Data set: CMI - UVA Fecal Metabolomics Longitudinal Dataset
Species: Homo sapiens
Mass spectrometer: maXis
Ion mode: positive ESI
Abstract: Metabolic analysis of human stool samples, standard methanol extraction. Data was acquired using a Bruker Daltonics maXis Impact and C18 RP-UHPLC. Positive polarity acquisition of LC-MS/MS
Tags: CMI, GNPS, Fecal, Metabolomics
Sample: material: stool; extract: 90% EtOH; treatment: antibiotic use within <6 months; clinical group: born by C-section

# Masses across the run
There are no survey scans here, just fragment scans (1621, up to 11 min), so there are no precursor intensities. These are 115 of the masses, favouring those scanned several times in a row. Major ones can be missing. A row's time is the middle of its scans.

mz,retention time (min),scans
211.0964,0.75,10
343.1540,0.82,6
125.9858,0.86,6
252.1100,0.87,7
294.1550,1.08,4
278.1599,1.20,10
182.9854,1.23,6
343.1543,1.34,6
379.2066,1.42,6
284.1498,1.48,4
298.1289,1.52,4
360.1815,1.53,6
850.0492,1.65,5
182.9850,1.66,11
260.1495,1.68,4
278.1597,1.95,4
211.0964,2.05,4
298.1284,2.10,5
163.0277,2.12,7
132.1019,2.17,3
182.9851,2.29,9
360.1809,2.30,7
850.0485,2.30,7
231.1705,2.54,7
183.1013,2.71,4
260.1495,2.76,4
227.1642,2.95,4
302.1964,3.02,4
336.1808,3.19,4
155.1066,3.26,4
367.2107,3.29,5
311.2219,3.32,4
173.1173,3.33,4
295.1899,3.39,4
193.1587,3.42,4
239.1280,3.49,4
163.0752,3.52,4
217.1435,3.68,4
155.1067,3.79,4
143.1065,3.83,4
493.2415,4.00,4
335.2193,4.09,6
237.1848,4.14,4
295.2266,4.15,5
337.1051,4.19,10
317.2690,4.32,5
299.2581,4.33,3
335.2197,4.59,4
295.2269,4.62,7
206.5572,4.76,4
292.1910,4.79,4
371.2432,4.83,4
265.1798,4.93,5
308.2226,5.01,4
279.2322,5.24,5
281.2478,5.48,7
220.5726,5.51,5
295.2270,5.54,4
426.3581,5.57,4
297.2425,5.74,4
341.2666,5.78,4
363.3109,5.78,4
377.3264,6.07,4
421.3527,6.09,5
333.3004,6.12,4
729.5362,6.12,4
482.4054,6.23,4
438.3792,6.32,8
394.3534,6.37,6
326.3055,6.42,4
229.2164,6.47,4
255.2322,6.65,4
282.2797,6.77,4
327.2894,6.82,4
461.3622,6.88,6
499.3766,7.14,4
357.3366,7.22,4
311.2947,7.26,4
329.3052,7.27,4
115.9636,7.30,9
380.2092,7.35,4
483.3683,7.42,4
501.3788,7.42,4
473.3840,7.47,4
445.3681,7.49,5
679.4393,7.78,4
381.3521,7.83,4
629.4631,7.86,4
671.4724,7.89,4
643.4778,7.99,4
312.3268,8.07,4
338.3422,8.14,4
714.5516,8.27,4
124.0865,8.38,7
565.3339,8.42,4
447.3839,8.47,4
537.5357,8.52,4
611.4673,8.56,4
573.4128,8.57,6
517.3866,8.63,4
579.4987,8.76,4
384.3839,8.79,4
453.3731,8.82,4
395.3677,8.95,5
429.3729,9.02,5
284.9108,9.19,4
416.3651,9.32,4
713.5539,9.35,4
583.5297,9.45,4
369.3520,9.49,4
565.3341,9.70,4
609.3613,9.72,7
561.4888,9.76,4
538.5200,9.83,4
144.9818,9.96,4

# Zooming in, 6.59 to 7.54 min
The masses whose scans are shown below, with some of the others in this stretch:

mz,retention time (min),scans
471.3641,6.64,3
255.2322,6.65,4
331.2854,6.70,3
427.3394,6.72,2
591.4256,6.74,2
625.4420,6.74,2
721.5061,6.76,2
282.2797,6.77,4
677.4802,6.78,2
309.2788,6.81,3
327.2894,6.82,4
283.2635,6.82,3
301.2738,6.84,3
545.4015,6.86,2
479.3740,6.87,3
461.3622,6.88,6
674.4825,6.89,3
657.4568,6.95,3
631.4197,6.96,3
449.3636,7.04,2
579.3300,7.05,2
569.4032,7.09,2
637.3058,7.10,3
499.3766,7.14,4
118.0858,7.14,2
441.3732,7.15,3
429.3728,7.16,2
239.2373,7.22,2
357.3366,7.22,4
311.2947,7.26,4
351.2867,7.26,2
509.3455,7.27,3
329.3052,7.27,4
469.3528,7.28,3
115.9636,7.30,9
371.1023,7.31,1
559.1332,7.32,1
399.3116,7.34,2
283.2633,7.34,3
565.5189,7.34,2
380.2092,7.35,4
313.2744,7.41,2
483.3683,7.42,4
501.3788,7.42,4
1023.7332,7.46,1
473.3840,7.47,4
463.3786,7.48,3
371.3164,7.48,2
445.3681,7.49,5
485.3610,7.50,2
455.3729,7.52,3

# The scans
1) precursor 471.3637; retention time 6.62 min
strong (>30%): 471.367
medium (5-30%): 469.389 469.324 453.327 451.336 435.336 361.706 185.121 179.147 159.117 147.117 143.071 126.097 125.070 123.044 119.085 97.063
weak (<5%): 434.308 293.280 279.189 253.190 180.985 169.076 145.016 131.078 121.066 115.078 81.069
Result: Low-mass fragments fit 147.117 C11H15+, 123.044 C7H7O2+, 119.085 C9H11+. No formula scored well. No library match.

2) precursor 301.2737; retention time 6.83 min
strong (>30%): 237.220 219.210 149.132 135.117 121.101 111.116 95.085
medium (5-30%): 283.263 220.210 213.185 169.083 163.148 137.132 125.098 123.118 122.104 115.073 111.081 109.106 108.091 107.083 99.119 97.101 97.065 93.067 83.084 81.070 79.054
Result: Ion C18H37O3+, likely [M+H]+ of C18H36O3; structure open. (p = 0.93). Likely class: Fatty Acyls.
Ranked candidates for C18H36O3 [M+H]+:
ethyl 10-hydroxyhexadecanoate, CCCCCCC(O)CCCCCCCCC(=O)OCC (8%)
ethyl 9-hydroxyhexadecanoate, CCCCCCCC(O)CCCCCCCC(=O)OCC (5%)
none of these (87%)
Peak formulas, by exact mass:
79.054: C6H7+
81.070: C6H9+
95.085: C7H11+
97.065: C6H9O+
97.101: C7H13+
111.081: C7H11O+
111.116: C8H15+
121.101: C9H13+
135.117: C10H15+
137.132: C10H17+
149.132: C11H17+
163.148: C12H19+
213.185: C13H25O2+ (C5H12O lost)
219.210: C16H27+
237.220: C16H29O+
283.263: C18H35O2+ (H2O lost)

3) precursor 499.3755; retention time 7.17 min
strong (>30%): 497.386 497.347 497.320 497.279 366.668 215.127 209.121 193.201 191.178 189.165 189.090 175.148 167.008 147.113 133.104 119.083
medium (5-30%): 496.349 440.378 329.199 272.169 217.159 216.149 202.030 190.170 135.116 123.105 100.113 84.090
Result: Tentative composition C30H52NaO4+.

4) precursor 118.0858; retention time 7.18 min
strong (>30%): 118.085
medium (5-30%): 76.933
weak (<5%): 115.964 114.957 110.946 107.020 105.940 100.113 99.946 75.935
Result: Tentative composition C5H12NO2+. A better scan would help confirm this.

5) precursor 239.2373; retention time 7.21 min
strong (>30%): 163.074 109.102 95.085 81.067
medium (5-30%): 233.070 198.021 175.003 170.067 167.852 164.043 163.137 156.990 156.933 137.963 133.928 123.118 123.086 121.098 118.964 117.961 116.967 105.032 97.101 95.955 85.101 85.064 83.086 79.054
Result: Ion C16H31O+, likely [M+H-H2O]+ of C16H32O2; structure open. (p = 0.89). Likely class: Fatty Acyls. A better scan would help confirm this.
Peak formulas, by exact mass:
79.054: C6H7+
83.086: C6H11+
85.064: C5H9O+
85.101: C6H13+
95.085: C7H11+
97.101: C7H13+
109.102: C8H13+

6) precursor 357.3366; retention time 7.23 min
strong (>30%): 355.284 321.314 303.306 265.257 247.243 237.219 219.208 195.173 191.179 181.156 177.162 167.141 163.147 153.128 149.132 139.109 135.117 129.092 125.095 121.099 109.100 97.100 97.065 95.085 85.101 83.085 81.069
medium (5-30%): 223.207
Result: Ion C22H45O3+, likely [M+H]+ of C22H44O3; structure open. (p = 0.92). Likely class: Fatty Acyls. A better scan would help confirm this.
Ranked candidates for C22H44O3 [M+H]+:
22-hydroxydocosanoate, O=C(O)CCCCCCCCCCCCCCCCCCCCCO (7%)
9-hydroxydocosanoic acid, CCCCCCCCCCCCCC(O)CCCCCCCC(=O)O (4%)
none of these (89%)
Peak formulas, by exact mass:
81.069: C6H9+
83.085: C6H11+
85.101: C6H13+
95.085: C7H11+
97.065: C6H9O+
97.100: C7H13+
125.095: C8H13O+
129.092: C7H13O2+
135.117: C10H15+
149.132: C11H17+
163.147: C12H19+
191.179: C14H23+
195.173: C13H23O+
321.314: C22H41O+ (2 H2O lost)

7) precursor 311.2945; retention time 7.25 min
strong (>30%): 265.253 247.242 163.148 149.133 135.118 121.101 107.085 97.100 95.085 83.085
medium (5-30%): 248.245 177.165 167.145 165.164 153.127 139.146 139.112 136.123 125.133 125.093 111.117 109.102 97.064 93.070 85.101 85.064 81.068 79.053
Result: Ion C20H39O2+, likely [M+H]+ of C20H38O2; structure open. (p = 0.96). Likely class: Fatty Acyls.
Peak formulas, by exact mass:
83.085: C6H11+
85.064: C5H9O+
85.101: C6H13+
93.070: C7H9+
95.085: C7H11+
97.064: C6H9O+
97.100: C7H13+
107.085: C8H11+
111.117: C8H15+
121.101: C9H13+
125.133: C9H17+
139.112: C9H15O+
153.127: C10H17O+
163.148: C12H19+
165.164: C12H21+
247.242: C18H31+
265.253: C18H33O+ (C2H6O lost)

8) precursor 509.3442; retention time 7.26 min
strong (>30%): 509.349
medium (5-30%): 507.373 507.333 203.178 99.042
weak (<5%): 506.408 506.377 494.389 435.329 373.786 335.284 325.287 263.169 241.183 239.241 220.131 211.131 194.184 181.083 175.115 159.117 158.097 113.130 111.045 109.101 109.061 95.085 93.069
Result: Low-mass fragments fit 158.097 C11H12N+, 109.101 C8H13+, 95.085 C7H11+. No formula scored well. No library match.

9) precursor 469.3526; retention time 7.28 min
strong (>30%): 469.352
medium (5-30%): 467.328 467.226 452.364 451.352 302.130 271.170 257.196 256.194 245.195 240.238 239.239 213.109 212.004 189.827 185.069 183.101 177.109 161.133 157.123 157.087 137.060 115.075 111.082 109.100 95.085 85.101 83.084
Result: Low-mass fragments fit 115.075 C6H11O2+, 95.085 C7H11+, 85.101 C6H13+. No formula scored well. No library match.

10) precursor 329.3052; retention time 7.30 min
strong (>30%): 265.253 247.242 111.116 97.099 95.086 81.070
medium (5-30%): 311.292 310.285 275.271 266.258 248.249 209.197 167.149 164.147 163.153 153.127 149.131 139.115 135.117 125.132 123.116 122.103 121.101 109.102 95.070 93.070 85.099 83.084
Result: The ion is C20H41O3+.

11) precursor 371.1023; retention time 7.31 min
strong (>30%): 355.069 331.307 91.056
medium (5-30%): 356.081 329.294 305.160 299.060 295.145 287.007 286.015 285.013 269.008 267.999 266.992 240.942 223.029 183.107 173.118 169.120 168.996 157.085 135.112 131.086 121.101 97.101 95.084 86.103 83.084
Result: Low-mass fragments fit 157.085 C8H13O3+, 135.112 C5H15N2O2+, 131.086 C10H11+, 121.101 C9H13+, 97.101 C7H13+. No formula scored well. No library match.

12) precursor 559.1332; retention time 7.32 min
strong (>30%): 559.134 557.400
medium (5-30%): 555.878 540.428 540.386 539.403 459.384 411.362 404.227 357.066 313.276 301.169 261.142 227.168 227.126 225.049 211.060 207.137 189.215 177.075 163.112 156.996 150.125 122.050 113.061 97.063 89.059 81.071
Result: Low-mass fragments fit 163.112 C11H15O+. No formula scored well. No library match.

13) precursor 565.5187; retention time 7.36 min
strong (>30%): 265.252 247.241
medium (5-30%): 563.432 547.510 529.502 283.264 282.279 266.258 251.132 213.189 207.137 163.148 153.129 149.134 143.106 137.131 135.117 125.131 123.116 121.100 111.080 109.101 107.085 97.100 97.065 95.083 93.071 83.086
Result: The ion is C36H69O4+. (p = 1.00). Likely class: Fatty Acyls.
Peak formulas, by exact mass:
83.086: C6H11+
93.071: C7H9+
97.065: C6H9O+
107.085: C8H11+
109.101: C8H13+
111.080: C7H11O+
121.100: C9H13+
123.116: C9H15+
125.131: C9H17+
135.117: C10H15+
137.131: C10H17+
143.106: C8H15O2+
163.148: C12H19+
207.137: C13H19O2+
247.241: C18H31+
265.252: C18H33O+
283.264: C18H35O2+

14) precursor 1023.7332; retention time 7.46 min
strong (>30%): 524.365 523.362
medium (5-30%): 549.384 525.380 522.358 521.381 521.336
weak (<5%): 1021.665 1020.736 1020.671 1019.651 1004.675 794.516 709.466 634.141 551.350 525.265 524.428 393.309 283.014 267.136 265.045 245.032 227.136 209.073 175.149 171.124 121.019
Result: Tentative composition C56H104NaO14+. Some main peaks are unassigned, so the spectrum may be mixed.

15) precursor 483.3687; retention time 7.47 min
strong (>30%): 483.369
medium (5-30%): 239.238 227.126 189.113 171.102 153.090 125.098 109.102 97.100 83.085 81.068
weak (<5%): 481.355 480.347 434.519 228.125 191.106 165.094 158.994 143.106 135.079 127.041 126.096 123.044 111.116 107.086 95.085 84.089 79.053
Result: Low-mass fragments fit 143.106 C8H15O2+, 123.044 C7H7O2+, 95.085 C7H11+. No formula scored well. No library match.

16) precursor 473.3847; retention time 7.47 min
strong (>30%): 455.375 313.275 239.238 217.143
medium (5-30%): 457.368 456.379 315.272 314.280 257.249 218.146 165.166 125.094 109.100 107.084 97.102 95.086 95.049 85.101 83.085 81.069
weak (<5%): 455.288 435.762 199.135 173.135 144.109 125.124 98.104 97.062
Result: The ion is C27H53O6+.

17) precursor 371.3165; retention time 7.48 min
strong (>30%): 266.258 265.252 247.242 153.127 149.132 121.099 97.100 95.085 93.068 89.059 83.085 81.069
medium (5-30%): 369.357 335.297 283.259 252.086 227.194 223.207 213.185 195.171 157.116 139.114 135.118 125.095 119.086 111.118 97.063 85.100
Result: Tentative composition C22H43O4+.

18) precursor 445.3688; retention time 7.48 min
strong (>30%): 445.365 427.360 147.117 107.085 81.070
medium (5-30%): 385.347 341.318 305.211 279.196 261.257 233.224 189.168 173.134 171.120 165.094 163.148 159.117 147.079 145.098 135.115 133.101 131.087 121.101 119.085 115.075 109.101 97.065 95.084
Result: Tentative composition C29H49O3+.

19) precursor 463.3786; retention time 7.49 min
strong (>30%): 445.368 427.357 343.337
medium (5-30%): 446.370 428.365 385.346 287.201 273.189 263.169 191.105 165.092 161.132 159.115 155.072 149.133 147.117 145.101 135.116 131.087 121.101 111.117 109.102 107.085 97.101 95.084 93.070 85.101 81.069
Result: Ion C29H51O4+, likely [M+H]+ of C29H50O4; structure open. (p = 0.90).
Ranked candidates for C29H50O4 [M+H]+:
CCC(CCC(C)C1CCC2C3COC(=O)C4CC(O)C(O)CC4(C)C3CCC12C)C(C)C (11%)
none of these (89%)
Peak formulas, by exact mass:
81.069: C6H9+
85.101: C6H13+
93.070: C7H9+
95.084: C7H11+
97.101: C7H13+
107.085: C8H11+
109.102: C8H13+
111.117: C8H15+
121.101: C9H13+
135.116: C10H15+
145.101: C11H13+
147.117: C11H15+
149.133: C11H17+
161.132: C12H17+
385.346: C27H45O+ (C2H6O3 lost)
427.357: C29H47O2+ (2 H2O lost)
428.365: C29H48O2+•
445.368: C29H49O3+ (H2O lost)

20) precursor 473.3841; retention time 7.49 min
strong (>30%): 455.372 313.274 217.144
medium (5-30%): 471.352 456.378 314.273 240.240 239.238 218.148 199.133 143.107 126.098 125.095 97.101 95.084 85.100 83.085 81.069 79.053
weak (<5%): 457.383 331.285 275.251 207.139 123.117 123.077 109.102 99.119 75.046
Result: Tentative composition C27H53O6+.
Peak formulas, by exact mass:
79.053: C6H7+
81.069: C6H9+
83.085: C6H11+
85.100: C6H13+
97.101: C7H13+
125.095: C8H13O+
143.107: C8H15O2+
199.133: C11H19O3+
217.144: C11H21O4+
455.372: C27H51O5+ (H2O lost)

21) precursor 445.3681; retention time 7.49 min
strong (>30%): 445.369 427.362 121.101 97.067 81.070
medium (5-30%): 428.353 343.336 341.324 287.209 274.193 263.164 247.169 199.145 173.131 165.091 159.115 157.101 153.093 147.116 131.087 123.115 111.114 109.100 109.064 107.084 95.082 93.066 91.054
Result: The ion is C29H49O3+.

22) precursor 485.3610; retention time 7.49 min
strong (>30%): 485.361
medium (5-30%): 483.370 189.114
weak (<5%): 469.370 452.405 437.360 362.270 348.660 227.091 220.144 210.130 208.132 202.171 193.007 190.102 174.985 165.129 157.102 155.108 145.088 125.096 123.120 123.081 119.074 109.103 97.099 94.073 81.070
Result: Comes out with scan 19, and together they fit one molecule, C29H50O4, as [M+H]+ there and [M+Na]+ here. So this ion is probably C29H50NaO4+.

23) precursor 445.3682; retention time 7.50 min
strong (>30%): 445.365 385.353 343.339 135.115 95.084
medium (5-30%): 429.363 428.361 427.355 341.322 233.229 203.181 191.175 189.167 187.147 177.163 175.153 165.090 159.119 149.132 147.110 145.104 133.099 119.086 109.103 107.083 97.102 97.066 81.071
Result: The ion is C29H49O3+.

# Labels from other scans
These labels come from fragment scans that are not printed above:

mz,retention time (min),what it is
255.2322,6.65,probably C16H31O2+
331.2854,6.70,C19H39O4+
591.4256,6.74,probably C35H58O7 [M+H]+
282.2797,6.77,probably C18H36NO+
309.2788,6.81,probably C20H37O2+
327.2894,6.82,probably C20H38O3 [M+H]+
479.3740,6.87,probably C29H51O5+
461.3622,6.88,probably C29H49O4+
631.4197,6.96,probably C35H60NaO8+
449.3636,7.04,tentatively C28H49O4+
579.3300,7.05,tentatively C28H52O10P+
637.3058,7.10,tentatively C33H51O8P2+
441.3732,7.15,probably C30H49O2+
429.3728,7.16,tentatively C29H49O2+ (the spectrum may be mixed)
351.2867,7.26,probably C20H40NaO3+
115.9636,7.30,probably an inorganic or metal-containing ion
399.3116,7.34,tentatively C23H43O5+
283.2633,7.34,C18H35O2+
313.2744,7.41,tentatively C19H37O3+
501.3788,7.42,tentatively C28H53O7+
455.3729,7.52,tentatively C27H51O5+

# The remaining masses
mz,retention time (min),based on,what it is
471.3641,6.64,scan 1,unassigned
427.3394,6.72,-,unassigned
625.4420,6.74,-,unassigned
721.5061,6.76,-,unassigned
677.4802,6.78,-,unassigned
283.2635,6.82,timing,probably [M+H-H2O]+ of the molecule that gives 301.2738 (C18H36O3)
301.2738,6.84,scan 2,probably C18H36O3 [M+H]+
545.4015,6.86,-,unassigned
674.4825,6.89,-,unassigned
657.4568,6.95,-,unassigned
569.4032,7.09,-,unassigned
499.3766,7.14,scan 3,tentatively C30H52NaO4+
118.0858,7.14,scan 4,tentatively C5H12NO2+
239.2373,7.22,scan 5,probably C16H32O2 [M+H-H2O]+
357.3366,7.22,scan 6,probably C22H44O3 [M+H]+
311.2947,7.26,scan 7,probably C20H38O2 [M+H]+
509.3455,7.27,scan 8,unassigned
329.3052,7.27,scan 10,probably C20H41O3+
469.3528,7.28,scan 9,unassigned
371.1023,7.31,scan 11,unassigned
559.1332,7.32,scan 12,unassigned
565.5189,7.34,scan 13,C36H69O4+
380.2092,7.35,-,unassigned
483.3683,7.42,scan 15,unassigned
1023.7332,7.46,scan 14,tentatively C56H104NaO14+ (the spectrum may be mixed)
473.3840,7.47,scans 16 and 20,probably C27H53O6+
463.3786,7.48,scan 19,probably C29H50O4 [M+H]+
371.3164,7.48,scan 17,tentatively C22H43O4+
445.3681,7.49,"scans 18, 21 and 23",tentatively C29H49O3+
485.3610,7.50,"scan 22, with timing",probably [M+Na]+ of the molecule that gives 463.3786 (C29H50O4)

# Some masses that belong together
- At 6.84 min, 2 masses probably come from one molecule, C18H36O3: 301.2738 [M+H]+ and 283.2635 [M+H-H2O]+.
- At 7.48 min, 2 masses probably come from one molecule, C29H50O4: 463.3786 [M+H]+ and 485.3610 [M+Na]+.